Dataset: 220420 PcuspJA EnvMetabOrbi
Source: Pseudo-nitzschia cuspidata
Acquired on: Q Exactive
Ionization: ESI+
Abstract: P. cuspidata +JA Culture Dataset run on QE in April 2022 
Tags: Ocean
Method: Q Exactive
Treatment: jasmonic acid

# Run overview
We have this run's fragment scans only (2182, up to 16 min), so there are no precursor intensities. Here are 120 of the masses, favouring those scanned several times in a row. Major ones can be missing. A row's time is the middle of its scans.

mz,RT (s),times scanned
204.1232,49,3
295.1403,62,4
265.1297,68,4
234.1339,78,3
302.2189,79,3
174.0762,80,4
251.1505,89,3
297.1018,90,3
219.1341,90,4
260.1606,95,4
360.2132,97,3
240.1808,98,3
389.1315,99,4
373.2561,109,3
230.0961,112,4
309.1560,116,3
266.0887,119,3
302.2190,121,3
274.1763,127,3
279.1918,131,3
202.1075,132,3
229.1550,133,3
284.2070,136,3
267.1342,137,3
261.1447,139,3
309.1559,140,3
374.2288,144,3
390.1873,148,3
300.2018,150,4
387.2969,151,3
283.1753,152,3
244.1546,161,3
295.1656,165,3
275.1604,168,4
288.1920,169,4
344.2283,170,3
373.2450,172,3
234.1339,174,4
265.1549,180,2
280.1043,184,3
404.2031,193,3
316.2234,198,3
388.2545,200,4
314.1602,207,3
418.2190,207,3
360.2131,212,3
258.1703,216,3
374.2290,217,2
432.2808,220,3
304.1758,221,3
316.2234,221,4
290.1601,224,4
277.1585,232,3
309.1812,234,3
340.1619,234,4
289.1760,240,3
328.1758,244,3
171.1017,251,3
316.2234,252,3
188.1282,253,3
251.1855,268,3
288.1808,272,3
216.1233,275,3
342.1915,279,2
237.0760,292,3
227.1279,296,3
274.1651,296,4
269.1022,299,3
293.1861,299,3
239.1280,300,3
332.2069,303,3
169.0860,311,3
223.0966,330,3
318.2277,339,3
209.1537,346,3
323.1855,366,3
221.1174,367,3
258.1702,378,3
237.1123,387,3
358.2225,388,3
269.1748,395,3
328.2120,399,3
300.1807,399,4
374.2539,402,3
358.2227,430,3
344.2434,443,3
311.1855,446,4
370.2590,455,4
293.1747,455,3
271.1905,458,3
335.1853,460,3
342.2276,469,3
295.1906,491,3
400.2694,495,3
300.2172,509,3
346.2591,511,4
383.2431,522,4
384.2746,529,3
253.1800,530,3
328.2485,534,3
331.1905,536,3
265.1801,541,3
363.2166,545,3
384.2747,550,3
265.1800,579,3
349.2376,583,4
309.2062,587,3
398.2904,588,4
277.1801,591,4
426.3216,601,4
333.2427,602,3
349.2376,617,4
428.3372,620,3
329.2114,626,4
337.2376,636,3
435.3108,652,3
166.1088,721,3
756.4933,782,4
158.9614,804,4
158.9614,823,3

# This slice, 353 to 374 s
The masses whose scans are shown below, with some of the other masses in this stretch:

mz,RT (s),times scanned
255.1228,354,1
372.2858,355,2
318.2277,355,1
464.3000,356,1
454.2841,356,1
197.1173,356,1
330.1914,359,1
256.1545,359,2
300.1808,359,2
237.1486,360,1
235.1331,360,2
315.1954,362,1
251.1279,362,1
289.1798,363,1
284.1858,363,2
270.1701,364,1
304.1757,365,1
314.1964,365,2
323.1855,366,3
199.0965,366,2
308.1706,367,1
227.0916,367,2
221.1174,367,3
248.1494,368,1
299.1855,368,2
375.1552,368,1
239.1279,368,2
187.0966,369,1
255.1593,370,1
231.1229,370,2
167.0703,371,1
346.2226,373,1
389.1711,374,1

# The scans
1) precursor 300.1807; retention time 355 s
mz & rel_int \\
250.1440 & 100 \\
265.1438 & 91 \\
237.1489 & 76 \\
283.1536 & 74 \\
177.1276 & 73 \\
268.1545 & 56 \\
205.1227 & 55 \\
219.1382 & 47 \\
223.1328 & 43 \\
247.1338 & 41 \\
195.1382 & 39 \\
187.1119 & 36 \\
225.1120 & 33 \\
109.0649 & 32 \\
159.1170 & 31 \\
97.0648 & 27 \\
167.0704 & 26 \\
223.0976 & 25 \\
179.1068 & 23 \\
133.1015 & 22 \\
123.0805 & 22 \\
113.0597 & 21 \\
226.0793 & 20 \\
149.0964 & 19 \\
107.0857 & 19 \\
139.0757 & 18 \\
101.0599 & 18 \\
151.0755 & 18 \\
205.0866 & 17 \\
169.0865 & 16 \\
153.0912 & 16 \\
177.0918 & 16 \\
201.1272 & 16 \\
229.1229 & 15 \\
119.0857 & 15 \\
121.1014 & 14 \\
Peaks explained: 265.1438 C15H21O4+, 250.1440 C14H20NO3+, 237.1489 C14H21O3+. The ion is C15H26NO5+.

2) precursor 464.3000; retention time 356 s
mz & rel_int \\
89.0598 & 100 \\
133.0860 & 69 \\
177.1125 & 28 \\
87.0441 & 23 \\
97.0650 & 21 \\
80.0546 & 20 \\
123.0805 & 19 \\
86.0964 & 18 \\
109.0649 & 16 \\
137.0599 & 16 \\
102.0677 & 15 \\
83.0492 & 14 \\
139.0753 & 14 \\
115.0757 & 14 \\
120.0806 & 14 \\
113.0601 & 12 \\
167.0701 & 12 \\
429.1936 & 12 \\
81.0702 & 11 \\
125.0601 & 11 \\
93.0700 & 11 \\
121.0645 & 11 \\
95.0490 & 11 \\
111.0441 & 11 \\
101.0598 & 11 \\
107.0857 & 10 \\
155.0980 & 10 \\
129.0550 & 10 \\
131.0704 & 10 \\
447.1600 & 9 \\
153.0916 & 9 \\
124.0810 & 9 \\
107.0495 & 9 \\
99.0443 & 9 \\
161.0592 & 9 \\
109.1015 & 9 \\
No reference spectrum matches. Ranked ion formulas (unconfirmed): C26H42NO6+ 0.32. Low-mass fragments fit 109.0649 C7H9O+, 97.0650 C6H9O+, 89.0598 C4H9O2+, 87.0441 C4H7O2+, 86.0964 C5H12N+. Commonly read as 89.0598 (polyethylene glycol unit), 86.0964 (leucine or isoleucine immonium), though other structures fit.

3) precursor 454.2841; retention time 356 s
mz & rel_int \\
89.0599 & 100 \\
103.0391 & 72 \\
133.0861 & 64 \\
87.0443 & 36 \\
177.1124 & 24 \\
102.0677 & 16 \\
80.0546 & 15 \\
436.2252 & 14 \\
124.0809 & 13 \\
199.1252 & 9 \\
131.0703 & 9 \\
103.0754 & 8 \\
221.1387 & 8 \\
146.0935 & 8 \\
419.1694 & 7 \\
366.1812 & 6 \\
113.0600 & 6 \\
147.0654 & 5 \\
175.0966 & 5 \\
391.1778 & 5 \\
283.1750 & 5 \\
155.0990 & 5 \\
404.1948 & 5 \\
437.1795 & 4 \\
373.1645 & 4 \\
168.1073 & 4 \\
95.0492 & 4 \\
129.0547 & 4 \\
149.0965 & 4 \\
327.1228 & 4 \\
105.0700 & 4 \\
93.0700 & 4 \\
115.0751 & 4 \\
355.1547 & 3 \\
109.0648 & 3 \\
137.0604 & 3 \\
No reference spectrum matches. No formula scored well. Low-mass fragments fit 131.0703 C6H11O3+, 103.0754 C5H11O2+, 103.0391 C4H7O3+, 89.0599 C4H9O2+, 87.0443 C4H7O2+. Commonly read as 89.0599 (polyethylene glycol unit), though other structures fit.

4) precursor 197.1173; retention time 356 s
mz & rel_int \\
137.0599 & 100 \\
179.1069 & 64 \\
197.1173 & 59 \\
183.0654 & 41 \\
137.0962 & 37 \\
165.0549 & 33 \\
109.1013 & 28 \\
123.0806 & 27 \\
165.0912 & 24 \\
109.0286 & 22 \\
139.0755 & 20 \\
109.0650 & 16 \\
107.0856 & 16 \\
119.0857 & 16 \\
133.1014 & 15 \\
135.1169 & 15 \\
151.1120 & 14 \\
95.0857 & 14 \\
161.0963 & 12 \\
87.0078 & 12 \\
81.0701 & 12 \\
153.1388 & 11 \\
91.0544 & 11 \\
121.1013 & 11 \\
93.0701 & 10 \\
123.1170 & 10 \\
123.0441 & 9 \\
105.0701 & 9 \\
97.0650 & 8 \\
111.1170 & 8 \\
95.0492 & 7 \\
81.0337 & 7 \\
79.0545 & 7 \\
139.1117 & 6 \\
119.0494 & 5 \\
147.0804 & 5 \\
Likely formula C11H16O3 ([M+H]+, ion C11H17O3+).
Candidates for C11H16O3 [M+H]+, with the chance of each: 0.28 Loliolide, CC1(C)CC(O)CC2(C)OC(=O)C=C12 | 0.72 other

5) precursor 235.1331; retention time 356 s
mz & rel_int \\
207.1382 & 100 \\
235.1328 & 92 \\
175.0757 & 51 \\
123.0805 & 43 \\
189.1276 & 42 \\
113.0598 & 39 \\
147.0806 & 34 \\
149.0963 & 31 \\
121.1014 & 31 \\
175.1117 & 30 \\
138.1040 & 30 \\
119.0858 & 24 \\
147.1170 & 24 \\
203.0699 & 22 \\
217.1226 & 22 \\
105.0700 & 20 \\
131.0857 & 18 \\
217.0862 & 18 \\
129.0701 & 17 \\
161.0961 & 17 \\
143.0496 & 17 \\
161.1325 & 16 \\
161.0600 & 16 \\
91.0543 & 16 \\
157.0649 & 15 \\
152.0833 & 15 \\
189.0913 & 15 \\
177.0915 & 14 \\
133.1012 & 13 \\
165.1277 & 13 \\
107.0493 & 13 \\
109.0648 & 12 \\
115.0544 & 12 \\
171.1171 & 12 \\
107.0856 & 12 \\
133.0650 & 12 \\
The ion is C14H19O3+.

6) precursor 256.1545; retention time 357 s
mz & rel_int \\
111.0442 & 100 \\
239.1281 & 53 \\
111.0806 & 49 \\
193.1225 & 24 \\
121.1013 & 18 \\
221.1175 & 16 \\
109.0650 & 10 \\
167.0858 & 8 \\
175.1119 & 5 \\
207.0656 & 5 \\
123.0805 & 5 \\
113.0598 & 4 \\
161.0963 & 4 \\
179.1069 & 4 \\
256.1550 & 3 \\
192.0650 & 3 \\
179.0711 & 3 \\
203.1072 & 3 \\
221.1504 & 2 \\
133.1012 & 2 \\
Likely formula C13H18O4 ([M+NH4]+, ion C13H22NO4+).

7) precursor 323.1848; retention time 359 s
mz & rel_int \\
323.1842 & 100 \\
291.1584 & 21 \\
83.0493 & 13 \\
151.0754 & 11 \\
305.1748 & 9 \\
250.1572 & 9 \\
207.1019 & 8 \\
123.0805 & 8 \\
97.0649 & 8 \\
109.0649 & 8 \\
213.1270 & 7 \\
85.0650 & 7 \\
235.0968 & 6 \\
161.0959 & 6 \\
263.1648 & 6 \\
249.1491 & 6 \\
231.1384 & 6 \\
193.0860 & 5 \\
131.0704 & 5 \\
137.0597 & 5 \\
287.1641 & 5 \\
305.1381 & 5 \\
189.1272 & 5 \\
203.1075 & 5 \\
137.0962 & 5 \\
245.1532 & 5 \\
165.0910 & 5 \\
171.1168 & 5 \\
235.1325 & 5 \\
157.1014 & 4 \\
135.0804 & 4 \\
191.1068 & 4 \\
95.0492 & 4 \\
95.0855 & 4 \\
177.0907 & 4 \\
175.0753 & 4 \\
Tentative composition C18H27O5+.

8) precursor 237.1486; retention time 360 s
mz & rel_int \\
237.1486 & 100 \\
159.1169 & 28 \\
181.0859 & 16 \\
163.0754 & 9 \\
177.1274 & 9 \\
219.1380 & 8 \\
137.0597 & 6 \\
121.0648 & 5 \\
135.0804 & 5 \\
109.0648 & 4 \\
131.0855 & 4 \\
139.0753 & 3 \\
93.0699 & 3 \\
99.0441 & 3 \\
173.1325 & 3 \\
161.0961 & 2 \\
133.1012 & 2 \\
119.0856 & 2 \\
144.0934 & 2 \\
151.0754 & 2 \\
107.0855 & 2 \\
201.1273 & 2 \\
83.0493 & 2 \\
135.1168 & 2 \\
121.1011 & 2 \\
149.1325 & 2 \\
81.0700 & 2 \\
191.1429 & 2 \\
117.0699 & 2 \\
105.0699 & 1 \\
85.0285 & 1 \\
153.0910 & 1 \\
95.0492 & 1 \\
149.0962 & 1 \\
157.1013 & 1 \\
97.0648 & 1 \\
The ion is C14H21O3+.

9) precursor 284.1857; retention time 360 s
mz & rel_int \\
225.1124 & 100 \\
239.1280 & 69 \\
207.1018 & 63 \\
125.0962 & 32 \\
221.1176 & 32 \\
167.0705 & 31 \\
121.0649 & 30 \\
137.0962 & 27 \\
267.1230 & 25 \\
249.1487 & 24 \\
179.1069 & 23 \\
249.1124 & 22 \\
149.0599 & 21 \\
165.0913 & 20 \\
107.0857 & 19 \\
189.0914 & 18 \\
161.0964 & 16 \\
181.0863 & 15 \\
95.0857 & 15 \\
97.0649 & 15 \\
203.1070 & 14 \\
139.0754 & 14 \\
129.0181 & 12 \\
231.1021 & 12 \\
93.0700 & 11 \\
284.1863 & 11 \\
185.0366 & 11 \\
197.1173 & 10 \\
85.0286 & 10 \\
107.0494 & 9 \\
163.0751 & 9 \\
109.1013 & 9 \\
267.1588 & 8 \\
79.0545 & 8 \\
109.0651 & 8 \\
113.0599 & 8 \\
Likely formula C15H22O4 ([M+NH4]+, ion C15H26NO4+).

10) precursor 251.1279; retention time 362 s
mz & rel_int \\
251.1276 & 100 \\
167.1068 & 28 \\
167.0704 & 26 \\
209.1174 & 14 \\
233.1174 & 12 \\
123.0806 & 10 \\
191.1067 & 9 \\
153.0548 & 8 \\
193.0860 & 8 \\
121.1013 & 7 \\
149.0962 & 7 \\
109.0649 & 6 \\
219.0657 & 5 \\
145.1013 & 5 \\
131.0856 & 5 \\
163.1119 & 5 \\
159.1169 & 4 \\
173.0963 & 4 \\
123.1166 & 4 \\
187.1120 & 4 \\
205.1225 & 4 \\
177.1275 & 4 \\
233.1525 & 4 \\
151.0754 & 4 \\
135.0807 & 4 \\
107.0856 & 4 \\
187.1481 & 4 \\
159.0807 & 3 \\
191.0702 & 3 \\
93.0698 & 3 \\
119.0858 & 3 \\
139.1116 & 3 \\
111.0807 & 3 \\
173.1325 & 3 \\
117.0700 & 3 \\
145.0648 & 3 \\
Assigned product ions: 167.1068 C10H15O2+, 167.0704 C9H11O3+. The ion is C14H19O4+.

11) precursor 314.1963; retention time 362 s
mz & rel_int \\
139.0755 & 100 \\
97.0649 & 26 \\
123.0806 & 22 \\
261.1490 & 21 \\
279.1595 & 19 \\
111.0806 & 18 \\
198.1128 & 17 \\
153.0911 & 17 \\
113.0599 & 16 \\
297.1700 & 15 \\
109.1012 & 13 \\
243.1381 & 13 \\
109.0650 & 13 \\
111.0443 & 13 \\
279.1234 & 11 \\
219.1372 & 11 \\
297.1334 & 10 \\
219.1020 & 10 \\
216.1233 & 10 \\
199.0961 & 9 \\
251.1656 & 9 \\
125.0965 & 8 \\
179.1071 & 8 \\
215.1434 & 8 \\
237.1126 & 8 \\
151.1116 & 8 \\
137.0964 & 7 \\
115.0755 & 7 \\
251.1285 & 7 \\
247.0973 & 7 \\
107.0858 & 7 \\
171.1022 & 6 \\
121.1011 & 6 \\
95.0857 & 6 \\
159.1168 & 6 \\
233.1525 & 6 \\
The ion is C16H28NO5+.

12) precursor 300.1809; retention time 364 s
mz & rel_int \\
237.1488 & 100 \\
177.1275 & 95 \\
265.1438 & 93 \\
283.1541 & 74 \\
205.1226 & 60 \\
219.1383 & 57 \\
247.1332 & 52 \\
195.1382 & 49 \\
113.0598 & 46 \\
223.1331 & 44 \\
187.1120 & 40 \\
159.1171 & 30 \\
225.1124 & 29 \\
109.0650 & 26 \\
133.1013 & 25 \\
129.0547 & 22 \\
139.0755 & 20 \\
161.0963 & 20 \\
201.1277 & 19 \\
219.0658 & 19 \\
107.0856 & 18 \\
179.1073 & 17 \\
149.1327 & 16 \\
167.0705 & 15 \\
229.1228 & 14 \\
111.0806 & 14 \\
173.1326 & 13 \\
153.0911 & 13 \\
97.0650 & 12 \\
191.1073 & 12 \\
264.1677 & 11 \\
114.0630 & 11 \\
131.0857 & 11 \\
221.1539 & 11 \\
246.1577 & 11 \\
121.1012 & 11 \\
Likely formula C15H22O5 ([M+NH4]+, ion C15H26NO5+).
Candidates for C15H22O5 [M+NH4]+, with the chance of each: 0.06 artemisinin, CC1CCC2C(C)C(=O)OC3OC4(C)CCC1C32OO4 | 0.04 3,4-dimethyl-5-carboxyethyl-2-furanhexanoic acid, Cc1c(CCCCCC(=O)O)oc(CCC(=O)O)c1C | 0.90 other

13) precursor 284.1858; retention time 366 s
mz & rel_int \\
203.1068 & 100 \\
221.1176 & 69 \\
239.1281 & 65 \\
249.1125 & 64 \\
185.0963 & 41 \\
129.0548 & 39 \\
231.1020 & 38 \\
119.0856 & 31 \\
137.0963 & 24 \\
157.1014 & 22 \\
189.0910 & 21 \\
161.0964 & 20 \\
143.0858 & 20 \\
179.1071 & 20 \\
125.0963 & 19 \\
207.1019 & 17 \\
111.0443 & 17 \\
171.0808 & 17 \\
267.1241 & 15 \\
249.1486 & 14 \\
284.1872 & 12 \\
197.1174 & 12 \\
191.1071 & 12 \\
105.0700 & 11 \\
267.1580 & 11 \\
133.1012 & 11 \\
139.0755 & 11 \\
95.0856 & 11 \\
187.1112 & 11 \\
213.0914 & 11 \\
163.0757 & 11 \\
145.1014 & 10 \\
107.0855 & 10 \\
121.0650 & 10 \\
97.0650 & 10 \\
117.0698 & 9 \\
Fragment formulas: 239.1281 C13H19O4+, 221.1176 C13H17O3+, 203.1068 C13H15O2+, 185.0963 C13H13O+, 129.0548 C6H9O3+, 119.0856 C9H11+. Likely formula C15H22O4 ([M+NH4]+, ion C15H26NO4+).

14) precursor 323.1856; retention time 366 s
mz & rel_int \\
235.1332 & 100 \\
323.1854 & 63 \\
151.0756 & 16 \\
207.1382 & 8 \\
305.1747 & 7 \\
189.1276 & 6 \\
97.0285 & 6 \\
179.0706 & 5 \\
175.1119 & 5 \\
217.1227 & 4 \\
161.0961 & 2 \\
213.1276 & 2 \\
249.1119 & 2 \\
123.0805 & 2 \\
The ion is C18H27O5+.

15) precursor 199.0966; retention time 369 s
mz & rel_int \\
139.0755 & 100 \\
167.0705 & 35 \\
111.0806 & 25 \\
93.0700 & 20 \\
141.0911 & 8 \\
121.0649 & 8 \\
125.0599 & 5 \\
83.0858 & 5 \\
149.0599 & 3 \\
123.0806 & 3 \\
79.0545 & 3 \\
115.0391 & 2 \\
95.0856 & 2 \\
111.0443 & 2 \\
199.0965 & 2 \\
Assigned ions: 167.0705 C9H11O3+, 139.0755 C8H11O2+, 121.0649 C8H9O+, 111.0806 C7H11O+. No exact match. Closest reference: 2,6-Dimethoxy-4-methylphenol, COc1cc(C)cc(OC)c1O ([M+H]+ 169.0859), shifted by +30.0106 (+CH2O). Formula C10H14O4, [M+H]+. The scaffold is a hypothesis.

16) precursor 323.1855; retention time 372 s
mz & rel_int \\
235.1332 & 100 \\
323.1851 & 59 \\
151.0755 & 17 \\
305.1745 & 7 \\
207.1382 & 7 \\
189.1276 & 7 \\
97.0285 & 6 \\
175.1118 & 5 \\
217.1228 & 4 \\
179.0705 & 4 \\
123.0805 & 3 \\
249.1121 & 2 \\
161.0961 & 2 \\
The ion is C18H27O5+.

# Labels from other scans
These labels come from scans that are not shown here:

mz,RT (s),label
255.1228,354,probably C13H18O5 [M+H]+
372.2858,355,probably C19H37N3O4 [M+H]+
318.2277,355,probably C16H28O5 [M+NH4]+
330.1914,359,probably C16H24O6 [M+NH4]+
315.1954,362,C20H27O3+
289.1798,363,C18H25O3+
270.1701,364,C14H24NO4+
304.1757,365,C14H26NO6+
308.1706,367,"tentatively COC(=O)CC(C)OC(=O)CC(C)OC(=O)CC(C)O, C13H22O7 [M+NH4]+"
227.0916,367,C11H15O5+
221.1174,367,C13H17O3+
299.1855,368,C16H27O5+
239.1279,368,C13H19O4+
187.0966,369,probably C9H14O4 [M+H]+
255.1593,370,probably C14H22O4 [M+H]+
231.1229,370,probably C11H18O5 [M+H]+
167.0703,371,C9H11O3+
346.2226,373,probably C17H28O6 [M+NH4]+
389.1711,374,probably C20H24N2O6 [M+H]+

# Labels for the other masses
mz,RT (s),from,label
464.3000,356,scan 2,unknown
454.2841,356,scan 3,unknown
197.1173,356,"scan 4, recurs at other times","probably C11H16O3 [M+H]+ (perhaps background, or a peak's tail)"
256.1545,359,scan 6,probably C13H18O4 [M+NH4]+
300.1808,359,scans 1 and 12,probably C15H22O5 [M+NH4]+
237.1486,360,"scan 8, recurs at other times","C14H21O3+ (perhaps background, or a peak's tail)"
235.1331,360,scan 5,C14H19O3+
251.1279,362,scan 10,C14H19O4+
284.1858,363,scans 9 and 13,probably C15H22O4 [M+NH4]+
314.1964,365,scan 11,C16H28NO5+
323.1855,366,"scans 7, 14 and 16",tentatively C18H27O5+
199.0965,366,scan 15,probably C10H14O4 [M+H]+
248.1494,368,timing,probably [M+NH4]+ of the molecule that gives 231.1229 (C11H18O5)
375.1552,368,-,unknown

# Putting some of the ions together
- At 370 s, 2 masses probably come from one molecule, C11H18O5: 231.1229 [M+H]+ and 248.1494 [M+NH4]+.